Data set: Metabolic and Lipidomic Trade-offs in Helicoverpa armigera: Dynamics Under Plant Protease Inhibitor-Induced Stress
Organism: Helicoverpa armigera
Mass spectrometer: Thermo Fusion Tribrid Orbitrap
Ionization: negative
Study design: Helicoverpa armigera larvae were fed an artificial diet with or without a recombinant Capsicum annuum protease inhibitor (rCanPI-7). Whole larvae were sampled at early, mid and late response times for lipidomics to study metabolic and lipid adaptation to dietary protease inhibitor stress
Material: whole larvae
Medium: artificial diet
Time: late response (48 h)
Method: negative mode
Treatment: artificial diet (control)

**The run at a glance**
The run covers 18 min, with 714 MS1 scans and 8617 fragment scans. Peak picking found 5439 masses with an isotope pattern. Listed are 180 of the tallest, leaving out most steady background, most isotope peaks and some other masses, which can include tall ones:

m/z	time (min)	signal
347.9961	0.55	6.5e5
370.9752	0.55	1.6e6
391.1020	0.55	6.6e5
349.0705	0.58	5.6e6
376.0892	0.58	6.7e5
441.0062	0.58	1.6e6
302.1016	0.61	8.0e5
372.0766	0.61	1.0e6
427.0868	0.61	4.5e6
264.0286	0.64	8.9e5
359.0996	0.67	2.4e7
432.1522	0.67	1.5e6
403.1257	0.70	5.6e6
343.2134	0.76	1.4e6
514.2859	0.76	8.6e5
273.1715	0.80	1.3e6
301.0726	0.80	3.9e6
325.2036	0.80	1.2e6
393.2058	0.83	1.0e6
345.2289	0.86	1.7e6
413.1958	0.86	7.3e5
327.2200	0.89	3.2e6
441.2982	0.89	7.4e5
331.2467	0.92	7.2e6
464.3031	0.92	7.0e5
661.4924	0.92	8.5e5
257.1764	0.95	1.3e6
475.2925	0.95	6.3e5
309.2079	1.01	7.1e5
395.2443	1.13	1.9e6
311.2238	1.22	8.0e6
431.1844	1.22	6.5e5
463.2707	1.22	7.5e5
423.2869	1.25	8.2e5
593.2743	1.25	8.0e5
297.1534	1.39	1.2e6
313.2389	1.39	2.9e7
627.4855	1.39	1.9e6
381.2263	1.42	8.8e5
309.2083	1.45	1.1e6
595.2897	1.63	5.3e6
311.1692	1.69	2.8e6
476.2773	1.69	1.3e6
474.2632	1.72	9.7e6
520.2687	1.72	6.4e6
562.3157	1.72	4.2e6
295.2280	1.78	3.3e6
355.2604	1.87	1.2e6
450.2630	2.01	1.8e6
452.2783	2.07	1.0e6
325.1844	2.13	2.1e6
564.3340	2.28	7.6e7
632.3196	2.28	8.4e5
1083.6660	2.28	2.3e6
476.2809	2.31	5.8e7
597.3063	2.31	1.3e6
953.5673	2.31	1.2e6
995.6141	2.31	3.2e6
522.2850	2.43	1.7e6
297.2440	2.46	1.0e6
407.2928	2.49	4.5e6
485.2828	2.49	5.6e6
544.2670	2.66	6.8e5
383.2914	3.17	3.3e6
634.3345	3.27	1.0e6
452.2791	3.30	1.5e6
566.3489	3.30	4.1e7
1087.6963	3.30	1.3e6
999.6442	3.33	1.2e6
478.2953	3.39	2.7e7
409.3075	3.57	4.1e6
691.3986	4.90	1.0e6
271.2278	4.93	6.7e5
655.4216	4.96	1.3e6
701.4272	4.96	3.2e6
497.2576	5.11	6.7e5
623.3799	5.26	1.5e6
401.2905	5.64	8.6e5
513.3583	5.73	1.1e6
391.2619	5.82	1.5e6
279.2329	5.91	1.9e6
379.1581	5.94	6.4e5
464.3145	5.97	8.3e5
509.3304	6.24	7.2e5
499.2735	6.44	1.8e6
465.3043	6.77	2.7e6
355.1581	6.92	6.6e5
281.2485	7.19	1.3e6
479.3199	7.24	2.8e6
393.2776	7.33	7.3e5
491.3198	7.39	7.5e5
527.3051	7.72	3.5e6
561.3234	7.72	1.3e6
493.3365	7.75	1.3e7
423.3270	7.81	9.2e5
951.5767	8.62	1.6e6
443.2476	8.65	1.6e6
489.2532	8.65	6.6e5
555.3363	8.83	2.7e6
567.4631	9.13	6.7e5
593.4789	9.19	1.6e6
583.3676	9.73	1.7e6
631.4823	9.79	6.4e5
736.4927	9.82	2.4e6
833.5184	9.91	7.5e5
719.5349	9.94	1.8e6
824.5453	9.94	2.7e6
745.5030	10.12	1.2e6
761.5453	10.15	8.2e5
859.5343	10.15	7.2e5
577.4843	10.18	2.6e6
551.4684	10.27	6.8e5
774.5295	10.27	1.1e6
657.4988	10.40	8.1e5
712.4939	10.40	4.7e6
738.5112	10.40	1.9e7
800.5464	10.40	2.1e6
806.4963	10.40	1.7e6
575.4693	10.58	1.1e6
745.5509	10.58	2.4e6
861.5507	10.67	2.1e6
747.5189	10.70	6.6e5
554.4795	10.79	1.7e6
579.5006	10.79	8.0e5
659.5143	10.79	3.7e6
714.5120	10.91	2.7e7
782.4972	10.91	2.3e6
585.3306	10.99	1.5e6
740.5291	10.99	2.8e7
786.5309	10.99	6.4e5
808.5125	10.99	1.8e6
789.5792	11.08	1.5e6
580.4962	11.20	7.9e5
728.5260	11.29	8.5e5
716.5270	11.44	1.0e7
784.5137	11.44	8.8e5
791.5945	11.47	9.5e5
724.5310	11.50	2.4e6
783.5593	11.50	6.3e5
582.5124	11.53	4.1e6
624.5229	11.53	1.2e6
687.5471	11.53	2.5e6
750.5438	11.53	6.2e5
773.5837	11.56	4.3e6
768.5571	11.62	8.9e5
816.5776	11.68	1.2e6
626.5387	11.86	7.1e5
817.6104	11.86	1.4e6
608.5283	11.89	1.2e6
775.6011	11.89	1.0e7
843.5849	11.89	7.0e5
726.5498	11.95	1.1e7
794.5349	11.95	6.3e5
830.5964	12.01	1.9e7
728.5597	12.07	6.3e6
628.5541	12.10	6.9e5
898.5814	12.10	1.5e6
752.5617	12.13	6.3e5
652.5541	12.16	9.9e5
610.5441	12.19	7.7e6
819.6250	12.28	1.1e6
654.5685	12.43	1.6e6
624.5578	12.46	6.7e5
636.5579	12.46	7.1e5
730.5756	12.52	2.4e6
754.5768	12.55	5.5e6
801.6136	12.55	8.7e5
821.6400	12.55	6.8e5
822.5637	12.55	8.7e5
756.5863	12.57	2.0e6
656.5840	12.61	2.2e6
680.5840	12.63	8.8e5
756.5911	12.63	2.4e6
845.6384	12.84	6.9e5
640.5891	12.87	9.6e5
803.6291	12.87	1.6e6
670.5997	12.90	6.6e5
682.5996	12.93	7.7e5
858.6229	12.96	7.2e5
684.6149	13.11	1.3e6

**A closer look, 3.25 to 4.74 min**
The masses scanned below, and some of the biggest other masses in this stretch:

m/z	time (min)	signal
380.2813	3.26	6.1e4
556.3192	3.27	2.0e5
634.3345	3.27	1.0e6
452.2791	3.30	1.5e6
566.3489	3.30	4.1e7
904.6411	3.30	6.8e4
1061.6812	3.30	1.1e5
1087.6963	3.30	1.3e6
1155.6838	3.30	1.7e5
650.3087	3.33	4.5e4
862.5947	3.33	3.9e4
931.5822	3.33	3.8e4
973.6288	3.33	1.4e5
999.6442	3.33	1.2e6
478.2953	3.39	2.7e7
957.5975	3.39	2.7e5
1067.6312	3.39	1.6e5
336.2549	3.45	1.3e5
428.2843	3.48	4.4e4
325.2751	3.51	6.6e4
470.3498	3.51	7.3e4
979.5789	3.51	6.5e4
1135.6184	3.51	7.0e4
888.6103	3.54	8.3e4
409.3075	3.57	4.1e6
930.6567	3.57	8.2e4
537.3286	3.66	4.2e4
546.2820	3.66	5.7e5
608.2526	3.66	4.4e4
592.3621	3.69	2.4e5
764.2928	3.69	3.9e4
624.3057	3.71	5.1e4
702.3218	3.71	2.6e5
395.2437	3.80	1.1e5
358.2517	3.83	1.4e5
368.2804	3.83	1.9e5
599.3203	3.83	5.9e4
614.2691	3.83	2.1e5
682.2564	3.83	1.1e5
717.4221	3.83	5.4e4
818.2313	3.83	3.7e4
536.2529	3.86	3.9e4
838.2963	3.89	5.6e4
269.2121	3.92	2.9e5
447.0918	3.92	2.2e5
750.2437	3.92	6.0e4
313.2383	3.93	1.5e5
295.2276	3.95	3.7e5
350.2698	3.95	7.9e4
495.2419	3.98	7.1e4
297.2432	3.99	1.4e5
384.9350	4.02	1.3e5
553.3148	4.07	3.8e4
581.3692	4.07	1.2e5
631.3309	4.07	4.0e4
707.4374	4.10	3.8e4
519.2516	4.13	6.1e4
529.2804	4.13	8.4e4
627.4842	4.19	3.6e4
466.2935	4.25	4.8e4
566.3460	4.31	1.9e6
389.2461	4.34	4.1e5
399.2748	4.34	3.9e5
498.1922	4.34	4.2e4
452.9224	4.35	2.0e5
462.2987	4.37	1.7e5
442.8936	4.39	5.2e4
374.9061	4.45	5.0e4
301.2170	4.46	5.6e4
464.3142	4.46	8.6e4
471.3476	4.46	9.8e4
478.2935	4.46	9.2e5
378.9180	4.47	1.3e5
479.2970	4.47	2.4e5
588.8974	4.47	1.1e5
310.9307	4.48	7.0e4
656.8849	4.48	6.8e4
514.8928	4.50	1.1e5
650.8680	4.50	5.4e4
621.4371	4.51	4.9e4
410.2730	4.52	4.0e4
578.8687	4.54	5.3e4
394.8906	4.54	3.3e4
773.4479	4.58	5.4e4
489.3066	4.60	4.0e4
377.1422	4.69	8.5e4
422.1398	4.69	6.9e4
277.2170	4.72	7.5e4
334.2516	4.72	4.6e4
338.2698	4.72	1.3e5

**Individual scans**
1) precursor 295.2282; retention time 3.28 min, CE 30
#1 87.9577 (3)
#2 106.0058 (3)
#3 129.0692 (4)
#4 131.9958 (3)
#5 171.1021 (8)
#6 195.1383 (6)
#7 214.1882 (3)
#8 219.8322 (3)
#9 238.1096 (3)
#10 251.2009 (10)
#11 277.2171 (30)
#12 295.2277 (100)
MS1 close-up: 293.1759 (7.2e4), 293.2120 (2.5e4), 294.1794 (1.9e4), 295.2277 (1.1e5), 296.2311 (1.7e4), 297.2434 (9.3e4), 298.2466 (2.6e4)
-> The ion is C18H31O3-. Confidence 1.00. Likely class: Fatty Acyls.
Fragment ions:
m/z 171.1021 C9H15O3-
m/z 195.1383 C12H19O2-
m/z 251.2009 C16H27O2-
m/z 277.2171 C18H29O2-
m/z 295.2277 C18H31O3- precursor

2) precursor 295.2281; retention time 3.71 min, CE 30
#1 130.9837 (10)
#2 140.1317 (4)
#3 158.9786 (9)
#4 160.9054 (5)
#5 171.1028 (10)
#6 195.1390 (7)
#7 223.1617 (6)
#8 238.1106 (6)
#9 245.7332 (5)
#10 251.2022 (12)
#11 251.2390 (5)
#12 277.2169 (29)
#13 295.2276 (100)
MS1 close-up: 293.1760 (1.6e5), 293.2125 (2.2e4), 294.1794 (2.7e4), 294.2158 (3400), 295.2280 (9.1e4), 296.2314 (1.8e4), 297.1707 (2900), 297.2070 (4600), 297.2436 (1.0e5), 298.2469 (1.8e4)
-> The ion is C18H31O3-. Confidence 0.99. Likely class: Fatty Acyls.
Fragment ions:
m/z 171.1028 C9H15O3-
m/z 195.1390 C12H19O2-
m/z 251.2022 C16H27O2-
m/z 251.2390 C17H31O-
m/z 277.2169 C18H29O2-
m/z 295.2276 C18H31O3- precursor

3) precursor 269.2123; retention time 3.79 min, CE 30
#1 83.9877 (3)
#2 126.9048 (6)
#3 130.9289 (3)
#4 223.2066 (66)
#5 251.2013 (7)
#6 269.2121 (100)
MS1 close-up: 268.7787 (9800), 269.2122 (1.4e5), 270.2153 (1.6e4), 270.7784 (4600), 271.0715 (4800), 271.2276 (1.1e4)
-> The ion is C16H29O3-. Confidence 1.00.
Fragment ions:
m/z 223.2066 C15H27O-
m/z 251.2013 C16H27O2-
m/z 269.2121 C16H29O3- precursor

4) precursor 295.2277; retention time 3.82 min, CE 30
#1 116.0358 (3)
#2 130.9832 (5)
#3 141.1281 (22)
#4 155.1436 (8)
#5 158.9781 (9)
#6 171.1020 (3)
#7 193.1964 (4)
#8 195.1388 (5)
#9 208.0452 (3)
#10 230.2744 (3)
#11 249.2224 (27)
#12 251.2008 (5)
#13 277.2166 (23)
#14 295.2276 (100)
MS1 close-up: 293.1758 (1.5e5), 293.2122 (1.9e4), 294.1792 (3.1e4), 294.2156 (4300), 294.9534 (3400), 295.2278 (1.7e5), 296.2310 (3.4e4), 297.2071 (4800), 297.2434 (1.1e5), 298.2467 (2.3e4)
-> The ion is C18H31O3-. Confidence 1.00. Likely class: Fatty Acyls.
Fragment ions:
m/z 141.1281 C9H17O-
m/z 155.1436 C10H19O-
m/z 171.1020 C9H15O3-
m/z 193.1964 C14H25-
m/z 195.1388 C12H19O2-
m/z 249.2224 C17H29O-
m/z 251.2008 C16H27O2-
m/z 277.2166 C18H29O2-
m/z 295.2276 C18H31O3- precursor

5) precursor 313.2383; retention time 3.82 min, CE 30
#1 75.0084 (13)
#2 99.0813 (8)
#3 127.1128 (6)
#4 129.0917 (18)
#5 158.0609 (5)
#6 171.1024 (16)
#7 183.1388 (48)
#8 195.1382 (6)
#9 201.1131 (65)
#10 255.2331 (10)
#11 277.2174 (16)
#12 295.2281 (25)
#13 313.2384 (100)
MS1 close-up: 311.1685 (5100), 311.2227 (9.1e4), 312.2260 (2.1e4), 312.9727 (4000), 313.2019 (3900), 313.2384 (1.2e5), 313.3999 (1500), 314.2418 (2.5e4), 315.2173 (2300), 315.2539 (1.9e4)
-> The ion is C18H33O4-. Confidence 1.00. Likely class: Fatty Acyls.
Fragment ions:
m/z 75.0084 C2H3O3-
m/z 99.0813 C6H11O-
m/z 127.1128 C8H15O-
m/z 129.0917 C7H13O2-
m/z 171.1024 C9H15O3-
m/z 183.1388 C11H19O2-
m/z 195.1382 C12H19O2-
m/z 201.1131 C10H17O4-
m/z 255.2331 C16H31O2-
m/z 277.2174 C18H29O2-
m/z 295.2281 C18H31O3-
m/z 313.2384 C18H33O4- precursor

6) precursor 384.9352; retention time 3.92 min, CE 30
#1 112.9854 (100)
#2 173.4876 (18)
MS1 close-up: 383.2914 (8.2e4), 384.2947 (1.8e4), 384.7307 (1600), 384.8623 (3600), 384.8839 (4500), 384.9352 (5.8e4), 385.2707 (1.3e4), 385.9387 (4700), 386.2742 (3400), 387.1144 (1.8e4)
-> Likely inorganic or metal-containing ion. This scan alone may not settle the call. Confidence 0.78.

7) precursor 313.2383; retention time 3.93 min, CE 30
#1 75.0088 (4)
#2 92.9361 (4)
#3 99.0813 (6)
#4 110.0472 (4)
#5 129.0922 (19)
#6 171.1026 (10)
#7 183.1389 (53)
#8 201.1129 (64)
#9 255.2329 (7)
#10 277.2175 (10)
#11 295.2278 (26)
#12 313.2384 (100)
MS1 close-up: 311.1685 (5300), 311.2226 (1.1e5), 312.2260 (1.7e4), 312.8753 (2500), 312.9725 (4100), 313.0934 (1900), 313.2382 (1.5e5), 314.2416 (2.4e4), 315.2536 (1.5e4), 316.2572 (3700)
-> The ion is C18H33O4-. Confidence 1.00. Likely class: Fatty Acyls.
Fragment ions:
m/z 75.0088 C2H3O3-
m/z 99.0813 C6H11O-
m/z 129.0922 C7H13O2-
m/z 171.1026 C9H15O3-
m/z 183.1389 C11H19O2-
m/z 201.1129 C10H17O4-
m/z 255.2329 C16H31O2-
m/z 277.2175 C18H29O2-
m/z 295.2278 C18H31O3-
m/z 313.2384 C18H33O4- precursor

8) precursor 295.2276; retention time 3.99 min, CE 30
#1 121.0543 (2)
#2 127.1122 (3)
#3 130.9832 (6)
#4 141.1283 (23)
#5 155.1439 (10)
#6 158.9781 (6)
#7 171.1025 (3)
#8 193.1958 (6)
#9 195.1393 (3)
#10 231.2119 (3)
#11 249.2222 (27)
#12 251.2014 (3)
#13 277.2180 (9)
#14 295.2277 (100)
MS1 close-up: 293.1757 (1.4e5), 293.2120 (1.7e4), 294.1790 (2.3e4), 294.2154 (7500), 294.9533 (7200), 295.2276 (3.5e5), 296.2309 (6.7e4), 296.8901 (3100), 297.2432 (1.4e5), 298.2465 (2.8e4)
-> The ion is C18H31O3-. Confidence 1.00. Likely class: Fatty Acyls.
Fragment ions:
m/z 127.1122 C8H15O-
m/z 141.1283 C9H17O-
m/z 155.1439 C10H19O-
m/z 171.1025 C9H15O3-
m/z 193.1958 C14H25-
m/z 195.1393 C12H19O2-
m/z 231.2119 C17H27-
m/z 249.2222 C17H29O-
m/z 251.2014 C16H27O2-
m/z 277.2180 C18H29O2-
m/z 295.2277 C18H31O3- precursor

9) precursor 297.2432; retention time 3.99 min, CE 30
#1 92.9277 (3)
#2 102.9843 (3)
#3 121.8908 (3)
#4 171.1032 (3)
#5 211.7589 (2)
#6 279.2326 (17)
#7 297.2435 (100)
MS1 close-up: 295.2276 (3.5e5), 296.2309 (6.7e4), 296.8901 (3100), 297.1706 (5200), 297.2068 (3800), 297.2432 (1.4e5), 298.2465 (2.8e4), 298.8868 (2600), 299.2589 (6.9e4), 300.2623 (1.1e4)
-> The ion is C18H33O3-. Confidence 0.99. Likely class: Fatty Acyls.
Fragment ions:
m/z 171.1032 C9H15O3-
m/z 279.2326 C18H31O2-
m/z 297.2435 C18H33O3- precursor

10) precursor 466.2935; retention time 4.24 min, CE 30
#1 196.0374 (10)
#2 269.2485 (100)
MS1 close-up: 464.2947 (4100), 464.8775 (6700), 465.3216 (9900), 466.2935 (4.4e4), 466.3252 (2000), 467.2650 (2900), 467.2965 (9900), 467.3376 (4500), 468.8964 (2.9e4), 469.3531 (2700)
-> lysophosphatidylethanolamine; LPE 17:0; C22H46NO7P; [M-H]-.
Fragment ions:
m/z 196.0374 C5H11NO5P-
m/z 269.2485 C17H33O2-

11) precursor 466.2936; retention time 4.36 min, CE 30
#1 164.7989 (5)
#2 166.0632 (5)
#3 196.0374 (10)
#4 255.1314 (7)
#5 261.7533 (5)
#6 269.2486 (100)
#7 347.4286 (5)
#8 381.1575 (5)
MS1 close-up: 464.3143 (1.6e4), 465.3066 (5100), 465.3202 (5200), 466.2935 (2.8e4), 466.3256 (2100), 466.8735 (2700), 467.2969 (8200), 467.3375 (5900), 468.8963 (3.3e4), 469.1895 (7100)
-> Level 3: LPE 17:0 | C22H46NO7P | [M-H]-.
Fragment ions:
m/z 196.0374 C5H11NO5P-
m/z 269.2486 C17H33O2-

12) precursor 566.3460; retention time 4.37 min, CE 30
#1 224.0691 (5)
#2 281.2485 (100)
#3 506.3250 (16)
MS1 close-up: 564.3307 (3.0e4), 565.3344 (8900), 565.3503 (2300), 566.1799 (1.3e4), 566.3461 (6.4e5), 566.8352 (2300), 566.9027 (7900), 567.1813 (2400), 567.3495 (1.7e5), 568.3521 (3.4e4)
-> Likely formula C26H52NO7P ([M+HCOO]-, ion C27H53NO9P-). Confidence 0.99. Likely class: Glycerophospholipids.
Fragment ions:
m/z 224.0691 C7H15NO5P-
m/z 281.2485 C18H33O2-
m/z 506.3250 C25H49NO7P-

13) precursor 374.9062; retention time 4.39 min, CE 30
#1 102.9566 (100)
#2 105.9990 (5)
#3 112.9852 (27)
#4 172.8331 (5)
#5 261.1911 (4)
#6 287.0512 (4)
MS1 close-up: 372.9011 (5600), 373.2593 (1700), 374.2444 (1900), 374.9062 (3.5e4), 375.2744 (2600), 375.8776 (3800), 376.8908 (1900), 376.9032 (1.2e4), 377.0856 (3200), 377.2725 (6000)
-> Likely inorganic or metal-containing ion. Confidence 0.65.

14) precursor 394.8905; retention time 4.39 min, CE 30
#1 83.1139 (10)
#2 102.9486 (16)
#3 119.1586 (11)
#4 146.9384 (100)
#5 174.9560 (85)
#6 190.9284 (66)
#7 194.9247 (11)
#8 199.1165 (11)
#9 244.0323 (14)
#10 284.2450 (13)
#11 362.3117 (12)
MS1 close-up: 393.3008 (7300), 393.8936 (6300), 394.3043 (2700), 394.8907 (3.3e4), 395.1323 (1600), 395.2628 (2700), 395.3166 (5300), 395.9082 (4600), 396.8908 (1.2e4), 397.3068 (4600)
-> Likely inorganic or metal-containing ion. Confidence 0.80.

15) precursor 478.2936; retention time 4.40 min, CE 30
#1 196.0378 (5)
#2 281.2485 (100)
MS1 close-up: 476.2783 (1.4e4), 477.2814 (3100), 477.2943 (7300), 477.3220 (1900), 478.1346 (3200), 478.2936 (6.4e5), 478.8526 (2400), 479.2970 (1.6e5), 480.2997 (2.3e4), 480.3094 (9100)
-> Tentatively the lipid LPE 18:1 (C23H46NO7P, [M-H]-). Confidence 0.56.
Fragment ions:
m/z 196.0378 C5H11NO5P-
m/z 281.2485 C18H33O2-

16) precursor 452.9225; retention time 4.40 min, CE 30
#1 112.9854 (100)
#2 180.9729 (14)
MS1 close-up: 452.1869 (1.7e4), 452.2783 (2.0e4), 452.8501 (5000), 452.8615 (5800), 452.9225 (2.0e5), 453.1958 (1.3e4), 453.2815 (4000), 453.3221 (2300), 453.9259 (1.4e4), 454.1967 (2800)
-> Likely inorganic or metal-containing ion. Confidence 0.80.

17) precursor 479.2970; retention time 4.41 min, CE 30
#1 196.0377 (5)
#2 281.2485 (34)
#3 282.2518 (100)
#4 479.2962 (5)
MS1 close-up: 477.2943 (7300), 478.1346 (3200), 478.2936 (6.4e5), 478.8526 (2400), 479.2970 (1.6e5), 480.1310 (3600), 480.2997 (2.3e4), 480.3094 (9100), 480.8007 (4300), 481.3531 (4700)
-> The ion is C23H45NO7P-. What was isolated is the M+1 isotope of that ion.

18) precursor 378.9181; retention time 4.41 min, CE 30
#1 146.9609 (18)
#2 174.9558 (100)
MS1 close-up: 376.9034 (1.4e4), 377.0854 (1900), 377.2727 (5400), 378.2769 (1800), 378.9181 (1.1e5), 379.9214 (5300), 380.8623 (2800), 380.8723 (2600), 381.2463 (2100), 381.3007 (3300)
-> Likely inorganic or metal-containing ion. This scan alone may not settle the call. Confidence 0.78.

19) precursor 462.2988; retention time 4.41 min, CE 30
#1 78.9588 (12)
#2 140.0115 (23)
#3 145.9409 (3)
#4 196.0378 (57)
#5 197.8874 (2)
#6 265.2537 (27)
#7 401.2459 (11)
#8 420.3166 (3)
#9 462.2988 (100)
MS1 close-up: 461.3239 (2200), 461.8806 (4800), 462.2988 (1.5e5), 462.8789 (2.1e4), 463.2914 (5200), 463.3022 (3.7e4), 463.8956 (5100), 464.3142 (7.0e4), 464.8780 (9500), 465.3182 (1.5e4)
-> The ion is C23H45NO6P-. Confidence 0.99. Likely class: Glycerophospholipids.
Fragment ions:
m/z 78.9588 O3P-
m/z 140.0115 C2H7NO4P-
m/z 196.0378 C5H11NO5P-
m/z 265.2537 C18H33O-
m/z 401.2459 C21H38O5P-
m/z 462.2988 C23H45NO6P- precursor

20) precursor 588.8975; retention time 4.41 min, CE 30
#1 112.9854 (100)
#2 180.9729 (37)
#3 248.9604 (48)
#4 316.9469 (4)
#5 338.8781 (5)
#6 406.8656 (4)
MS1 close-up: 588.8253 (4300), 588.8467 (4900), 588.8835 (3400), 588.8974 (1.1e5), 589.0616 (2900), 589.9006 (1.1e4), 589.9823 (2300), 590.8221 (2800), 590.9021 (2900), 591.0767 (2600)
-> Likely inorganic or metal-containing ion. Confidence 0.80.

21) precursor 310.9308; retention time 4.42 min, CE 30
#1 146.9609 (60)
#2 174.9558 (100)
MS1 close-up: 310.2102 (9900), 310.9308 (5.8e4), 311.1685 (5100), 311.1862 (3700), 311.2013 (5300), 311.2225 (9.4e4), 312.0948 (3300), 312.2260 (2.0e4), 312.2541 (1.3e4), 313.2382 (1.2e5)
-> Likely inorganic or metal-containing ion. This scan alone may not settle the call. Confidence 0.78. The spectrum may be mixed.

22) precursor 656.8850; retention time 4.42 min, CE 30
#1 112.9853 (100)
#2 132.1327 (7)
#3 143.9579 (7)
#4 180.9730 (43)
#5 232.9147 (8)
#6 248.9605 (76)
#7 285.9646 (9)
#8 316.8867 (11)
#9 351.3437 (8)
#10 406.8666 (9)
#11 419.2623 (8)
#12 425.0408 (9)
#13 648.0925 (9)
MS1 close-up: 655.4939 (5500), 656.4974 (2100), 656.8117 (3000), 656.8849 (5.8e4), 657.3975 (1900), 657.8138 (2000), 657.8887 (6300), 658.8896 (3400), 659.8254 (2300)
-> Likely inorganic or metal-containing ion. Confidence 0.80.

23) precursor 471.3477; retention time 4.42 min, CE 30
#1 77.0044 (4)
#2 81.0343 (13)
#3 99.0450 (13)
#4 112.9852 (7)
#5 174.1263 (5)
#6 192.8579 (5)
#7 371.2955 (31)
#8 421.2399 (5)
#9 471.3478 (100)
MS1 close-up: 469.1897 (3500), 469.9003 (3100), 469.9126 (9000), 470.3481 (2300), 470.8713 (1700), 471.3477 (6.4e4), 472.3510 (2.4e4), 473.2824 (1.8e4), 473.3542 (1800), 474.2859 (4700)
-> The ion is C30H47O4-. Confidence 0.96.
Fragment ions:
m/z 81.0343 C5H5O-
m/z 99.0450 C5H7O2-
m/z 371.2955 C25H39O2-
m/z 471.3478 C30H47O4- precursor

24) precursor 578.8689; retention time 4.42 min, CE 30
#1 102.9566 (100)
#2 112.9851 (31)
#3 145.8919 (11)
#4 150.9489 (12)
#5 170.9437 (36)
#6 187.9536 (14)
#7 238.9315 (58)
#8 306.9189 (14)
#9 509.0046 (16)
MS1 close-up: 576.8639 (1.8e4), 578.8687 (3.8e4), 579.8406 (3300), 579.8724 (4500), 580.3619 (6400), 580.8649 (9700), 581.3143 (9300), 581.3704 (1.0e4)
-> Likely inorganic or metal-containing ion. Confidence 0.80.

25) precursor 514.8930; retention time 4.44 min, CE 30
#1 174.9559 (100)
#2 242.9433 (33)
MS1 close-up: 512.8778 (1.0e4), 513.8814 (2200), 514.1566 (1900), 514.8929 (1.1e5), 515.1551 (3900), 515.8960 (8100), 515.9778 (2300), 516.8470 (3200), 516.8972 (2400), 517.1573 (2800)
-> Likely inorganic or metal-containing ion. This scan alone may not settle the call. Confidence 0.78.

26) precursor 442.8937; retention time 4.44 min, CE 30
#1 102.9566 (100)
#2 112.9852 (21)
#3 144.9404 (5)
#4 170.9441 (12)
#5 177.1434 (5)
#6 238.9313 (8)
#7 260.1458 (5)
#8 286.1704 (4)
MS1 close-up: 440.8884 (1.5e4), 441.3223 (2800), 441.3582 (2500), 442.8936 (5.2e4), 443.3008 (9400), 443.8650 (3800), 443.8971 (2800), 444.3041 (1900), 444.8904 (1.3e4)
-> Likely inorganic or metal-containing ion. Confidence 0.80.

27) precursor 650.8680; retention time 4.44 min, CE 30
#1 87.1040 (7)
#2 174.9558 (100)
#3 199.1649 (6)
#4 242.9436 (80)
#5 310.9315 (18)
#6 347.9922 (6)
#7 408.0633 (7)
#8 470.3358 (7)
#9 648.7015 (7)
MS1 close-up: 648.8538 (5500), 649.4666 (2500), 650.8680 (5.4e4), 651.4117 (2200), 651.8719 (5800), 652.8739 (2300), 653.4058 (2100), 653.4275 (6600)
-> Likely inorganic or metal-containing ion. This scan alone may not settle the call. Confidence 0.78.

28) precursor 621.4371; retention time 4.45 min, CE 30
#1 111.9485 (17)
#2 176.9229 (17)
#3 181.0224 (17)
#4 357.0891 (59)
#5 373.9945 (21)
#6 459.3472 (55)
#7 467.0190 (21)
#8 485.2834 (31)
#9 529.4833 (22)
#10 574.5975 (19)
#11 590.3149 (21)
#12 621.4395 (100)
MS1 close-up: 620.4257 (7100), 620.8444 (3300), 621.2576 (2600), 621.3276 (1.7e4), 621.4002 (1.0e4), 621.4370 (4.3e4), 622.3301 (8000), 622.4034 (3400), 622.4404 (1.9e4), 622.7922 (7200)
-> Ion formula probably C36H61O8-. Much of the strong signal is not assigned to this ion.

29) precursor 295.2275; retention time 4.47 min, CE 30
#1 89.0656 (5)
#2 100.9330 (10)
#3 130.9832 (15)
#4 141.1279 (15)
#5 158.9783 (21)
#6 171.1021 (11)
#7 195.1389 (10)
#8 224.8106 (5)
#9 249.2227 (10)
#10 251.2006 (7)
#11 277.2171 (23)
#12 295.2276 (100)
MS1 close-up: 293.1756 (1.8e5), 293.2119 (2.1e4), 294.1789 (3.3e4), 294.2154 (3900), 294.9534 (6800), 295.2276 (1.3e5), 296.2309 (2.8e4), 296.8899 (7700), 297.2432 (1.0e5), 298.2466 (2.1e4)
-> The ion is C18H31O3-. Confidence 0.96. Likely class: Fatty Acyls.
Fragment ions:
m/z 141.1279 C9H17O-
m/z 171.1021 C9H15O3-
m/z 195.1389 C12H19O2-
m/z 249.2227 C17H29O-
m/z 251.2006 C16H27O2-
m/z 277.2171 C18H29O2-
m/z 295.2276 C18H31O3- precursor

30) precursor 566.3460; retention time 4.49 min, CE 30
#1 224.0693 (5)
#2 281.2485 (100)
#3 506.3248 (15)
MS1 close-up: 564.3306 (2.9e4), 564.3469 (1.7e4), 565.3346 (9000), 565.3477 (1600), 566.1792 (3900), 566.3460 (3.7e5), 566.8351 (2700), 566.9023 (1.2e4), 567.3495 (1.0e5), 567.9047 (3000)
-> Likely formula C26H52NO7P ([M+HCOO]-, ion C27H53NO9P-). Confidence 0.99. Likely class: Glycerophospholipids.
Fragment ions:
m/z 224.0693 C7H15NO5P-
m/z 281.2485 C18H33O2-
m/z 506.3248 C25H49NO7P-

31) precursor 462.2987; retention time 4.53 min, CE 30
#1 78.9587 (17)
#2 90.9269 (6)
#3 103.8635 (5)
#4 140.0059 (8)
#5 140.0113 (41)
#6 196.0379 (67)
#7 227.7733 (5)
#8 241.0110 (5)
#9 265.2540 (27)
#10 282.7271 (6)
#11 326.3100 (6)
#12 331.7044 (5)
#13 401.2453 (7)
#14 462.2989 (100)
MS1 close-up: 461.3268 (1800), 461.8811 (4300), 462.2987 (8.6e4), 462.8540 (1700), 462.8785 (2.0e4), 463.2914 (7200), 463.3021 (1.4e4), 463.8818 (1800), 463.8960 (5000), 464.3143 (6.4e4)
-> The ion is C23H45NO6P-. Confidence 0.99. Likely class: Glycerophospholipids.
Fragment ions:
m/z 78.9587 O3P-
m/z 140.0113 C2H7NO4P-
m/z 196.0379 C5H11NO5P-
m/z 265.2540 C18H33O-
m/z 401.2453 C21H38O5P-
m/z 462.2989 C23H45NO6P- precursor

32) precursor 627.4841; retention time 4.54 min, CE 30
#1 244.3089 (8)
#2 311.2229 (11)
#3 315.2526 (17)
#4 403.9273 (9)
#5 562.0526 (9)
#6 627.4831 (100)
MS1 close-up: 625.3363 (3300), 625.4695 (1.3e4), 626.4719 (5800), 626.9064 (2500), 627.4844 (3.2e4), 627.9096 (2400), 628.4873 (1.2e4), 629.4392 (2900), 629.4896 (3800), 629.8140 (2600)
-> The ion is C36H67O8-. Confidence 0.96. Likely class: Fatty Acyls. Another ion of the same compound would help confirm this.
Fragment ions:
m/z 311.2229 C18H31O4-
m/z 315.2526 C18H35O4-
m/z 627.4831 C36H67O8- precursor

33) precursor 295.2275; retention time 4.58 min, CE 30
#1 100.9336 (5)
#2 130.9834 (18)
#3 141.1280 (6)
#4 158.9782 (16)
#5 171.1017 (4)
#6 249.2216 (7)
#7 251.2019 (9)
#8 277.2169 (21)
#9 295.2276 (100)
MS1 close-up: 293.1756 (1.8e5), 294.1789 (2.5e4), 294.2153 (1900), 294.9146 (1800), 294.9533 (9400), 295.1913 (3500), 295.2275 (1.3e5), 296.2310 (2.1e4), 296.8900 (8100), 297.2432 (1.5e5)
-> The ion is C18H31O3-. Confidence 0.98. Likely class: Fatty Acyls.
Fragment ions:
m/z 141.1280 C9H17O-
m/z 171.1017 C9H15O3-
m/z 249.2216 C17H29O-
m/z 251.2019 C16H27O2-
m/z 277.2169 C18H29O2-
m/z 295.2276 C18H31O3- precursor

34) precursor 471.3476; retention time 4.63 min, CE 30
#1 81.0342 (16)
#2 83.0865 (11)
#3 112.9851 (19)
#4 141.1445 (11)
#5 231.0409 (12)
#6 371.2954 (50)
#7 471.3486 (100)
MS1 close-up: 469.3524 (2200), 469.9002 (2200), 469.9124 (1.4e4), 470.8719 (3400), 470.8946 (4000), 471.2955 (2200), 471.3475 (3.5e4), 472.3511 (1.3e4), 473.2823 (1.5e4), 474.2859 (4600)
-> Likely formula C30H48O4 ([M-H]-, ion C30H47O4-). Confidence 0.91.
Fragment ions:
m/z 81.0342 C5H5O-
m/z 83.0865 C6H11-
m/z 371.2954 C25H39O2-
m/z 471.3486 C30H47O4- precursor
Possible structures for C30H48O4 [M-H]- (probability):
Astraeusin O, CC(=CCC(O)C(C)C1CCC2(C)C3=C(CCC12C)C1(C)CCC(O)C(C)(C)C1CC3)C(=O)O, p=23%
3,22-Dihydroxycycloart-24-en-26-oic acid, CC(=CCC(O)C(C)C1CCC2(C)C3CCC4C(C)(C)C(O)CCC45CC35CCC12C)C(=O)O, p=15%
none of these, p=62%

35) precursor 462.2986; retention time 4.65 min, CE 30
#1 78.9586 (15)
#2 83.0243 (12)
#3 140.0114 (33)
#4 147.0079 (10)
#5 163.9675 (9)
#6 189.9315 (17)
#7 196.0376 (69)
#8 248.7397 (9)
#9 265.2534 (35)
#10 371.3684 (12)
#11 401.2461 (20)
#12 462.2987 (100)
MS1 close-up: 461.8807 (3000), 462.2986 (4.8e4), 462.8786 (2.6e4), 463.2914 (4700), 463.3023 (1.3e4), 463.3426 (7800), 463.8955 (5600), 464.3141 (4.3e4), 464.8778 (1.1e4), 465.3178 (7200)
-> The ion is C23H45NO6P-. Confidence 0.99. Likely class: Glycerophospholipids.
Fragment ions:
m/z 78.9586 O3P-
m/z 140.0114 C2H7NO4P-
m/z 196.0376 C5H11NO5P-
m/z 265.2534 C18H33O-
m/z 401.2461 C21H38O5P-
m/z 462.2987 C23H45NO6P- precursor

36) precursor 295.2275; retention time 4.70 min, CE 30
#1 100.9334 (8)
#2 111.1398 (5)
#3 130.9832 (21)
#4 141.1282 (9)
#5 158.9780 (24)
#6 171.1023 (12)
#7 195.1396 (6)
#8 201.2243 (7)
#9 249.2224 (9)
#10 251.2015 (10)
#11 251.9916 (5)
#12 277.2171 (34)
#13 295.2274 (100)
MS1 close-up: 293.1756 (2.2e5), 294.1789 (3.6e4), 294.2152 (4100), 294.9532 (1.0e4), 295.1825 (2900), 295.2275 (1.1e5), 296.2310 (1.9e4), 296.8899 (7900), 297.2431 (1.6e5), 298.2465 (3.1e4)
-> The ion is C18H31O3-. Confidence 0.98. Likely class: Fatty Acyls.
Fragment ions:
m/z 141.1282 C9H17O-
m/z 171.1023 C9H15O3-
m/z 195.1396 C12H19O2-
m/z 249.2224 C17H29O-
m/z 251.2015 C16H27O2-
m/z 277.2171 C18H29O2-
m/z 295.2274 C18H31O3- precursor

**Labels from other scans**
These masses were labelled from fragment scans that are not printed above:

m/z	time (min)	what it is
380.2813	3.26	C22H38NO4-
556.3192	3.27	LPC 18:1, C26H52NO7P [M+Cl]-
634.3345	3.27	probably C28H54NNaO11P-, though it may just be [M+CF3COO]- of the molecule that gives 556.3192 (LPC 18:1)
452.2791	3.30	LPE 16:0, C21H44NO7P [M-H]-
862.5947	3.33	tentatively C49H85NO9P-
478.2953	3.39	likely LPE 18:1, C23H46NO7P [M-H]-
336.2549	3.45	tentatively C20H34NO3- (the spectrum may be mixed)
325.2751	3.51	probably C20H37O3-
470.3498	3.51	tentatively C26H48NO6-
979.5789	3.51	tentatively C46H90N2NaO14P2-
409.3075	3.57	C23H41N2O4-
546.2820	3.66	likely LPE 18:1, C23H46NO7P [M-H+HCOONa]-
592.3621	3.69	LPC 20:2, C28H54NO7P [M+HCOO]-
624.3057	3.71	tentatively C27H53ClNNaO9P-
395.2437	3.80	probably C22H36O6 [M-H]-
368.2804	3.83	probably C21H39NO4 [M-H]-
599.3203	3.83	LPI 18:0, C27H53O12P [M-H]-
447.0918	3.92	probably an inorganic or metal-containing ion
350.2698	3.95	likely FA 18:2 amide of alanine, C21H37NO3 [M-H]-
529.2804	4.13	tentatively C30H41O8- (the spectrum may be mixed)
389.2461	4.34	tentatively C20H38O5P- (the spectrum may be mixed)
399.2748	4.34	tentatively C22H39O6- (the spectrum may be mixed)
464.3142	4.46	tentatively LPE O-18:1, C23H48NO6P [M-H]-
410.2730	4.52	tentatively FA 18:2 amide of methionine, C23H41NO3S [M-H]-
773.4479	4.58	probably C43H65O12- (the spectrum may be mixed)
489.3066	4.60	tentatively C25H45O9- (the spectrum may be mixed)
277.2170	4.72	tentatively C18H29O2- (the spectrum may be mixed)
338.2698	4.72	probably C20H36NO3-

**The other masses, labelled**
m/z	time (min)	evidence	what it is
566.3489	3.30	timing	probably [M+HCOO]- of the molecule that gives 556.3192 (LPC 18:1)
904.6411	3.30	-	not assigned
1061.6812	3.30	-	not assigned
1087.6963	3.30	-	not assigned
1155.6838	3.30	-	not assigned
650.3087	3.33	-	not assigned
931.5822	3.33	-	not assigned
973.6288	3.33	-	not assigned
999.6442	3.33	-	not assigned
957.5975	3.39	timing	probably [2M-H]- of the molecule that gives 478.2953 (likely LPE 18:1)
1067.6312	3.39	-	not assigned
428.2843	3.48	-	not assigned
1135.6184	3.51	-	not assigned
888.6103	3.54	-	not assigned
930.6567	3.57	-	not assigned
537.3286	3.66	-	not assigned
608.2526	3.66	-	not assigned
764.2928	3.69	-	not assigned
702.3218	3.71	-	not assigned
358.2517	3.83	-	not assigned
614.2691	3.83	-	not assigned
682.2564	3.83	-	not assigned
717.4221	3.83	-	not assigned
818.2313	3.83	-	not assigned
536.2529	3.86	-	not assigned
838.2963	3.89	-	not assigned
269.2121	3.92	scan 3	C16H29O3-
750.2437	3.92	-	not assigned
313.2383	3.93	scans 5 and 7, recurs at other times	C18H33O4- (perhaps background, or a peak's tail)
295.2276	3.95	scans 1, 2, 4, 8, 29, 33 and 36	C18H31O3-
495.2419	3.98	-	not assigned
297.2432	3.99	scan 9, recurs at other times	C18H33O3- (perhaps background, or a peak's tail)
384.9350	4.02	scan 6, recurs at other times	probably an inorganic or metal-containing ion (perhaps background, or a peak's tail)
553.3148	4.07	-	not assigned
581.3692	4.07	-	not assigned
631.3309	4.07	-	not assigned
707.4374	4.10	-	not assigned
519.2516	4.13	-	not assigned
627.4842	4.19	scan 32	probably C36H67O8-
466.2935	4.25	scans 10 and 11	LPE 17:0, C22H46NO7P [M-H]-
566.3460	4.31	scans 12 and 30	probably C26H52NO7P [M+HCOO]-
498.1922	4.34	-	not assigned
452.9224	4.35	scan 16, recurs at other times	probably an inorganic or metal-containing ion (perhaps background, or a peak's tail)
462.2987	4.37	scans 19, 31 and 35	C23H45NO6P-
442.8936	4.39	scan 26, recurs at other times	probably an inorganic or metal-containing ion (perhaps background, or a peak's tail)
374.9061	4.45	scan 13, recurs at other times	probably an inorganic or metal-containing ion (perhaps background, or a peak's tail)
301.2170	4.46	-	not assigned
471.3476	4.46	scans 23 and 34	probably C30H48O4 [M-H]-
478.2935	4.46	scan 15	tentatively LPE 18:1, C23H46NO7P [M-H]-
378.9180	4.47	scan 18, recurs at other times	probably an inorganic or metal-containing ion (perhaps background, or a peak's tail)
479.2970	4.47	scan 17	perhaps an isotope peak of C23H45NO7P-
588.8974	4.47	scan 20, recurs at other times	probably an inorganic or metal-containing ion (perhaps background, or a peak's tail)
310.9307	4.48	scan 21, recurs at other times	probably an inorganic or metal-containing ion (perhaps background, or a peak's tail)
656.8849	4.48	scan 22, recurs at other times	probably an inorganic or metal-containing ion (perhaps background, or a peak's tail)
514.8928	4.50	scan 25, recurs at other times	probably an inorganic or metal-containing ion (perhaps background, or a peak's tail)
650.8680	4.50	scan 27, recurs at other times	probably an inorganic or metal-containing ion (perhaps background, or a peak's tail)
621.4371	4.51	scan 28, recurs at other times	tentatively C36H61O8- (the spectrum may be mixed) (perhaps background, or a peak's tail)
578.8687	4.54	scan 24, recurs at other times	probably an inorganic or metal-containing ion (perhaps background, or a peak's tail)
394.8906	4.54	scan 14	probably an inorganic or metal-containing ion
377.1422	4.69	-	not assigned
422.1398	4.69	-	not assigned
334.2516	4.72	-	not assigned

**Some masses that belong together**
- At 3.27 min, 2 masses probably come from one molecule, LPC 18:1 (C26H52NO7P): 556.3192 [M+Cl]- and 566.3489 [M+HCOO]-.
- At 3.39 min, 2 masses probably come from one molecule, likely LPE 18:1 (C23H46NO7P): 478.2953 [M-H]- and 957.5975 [2M-H]-.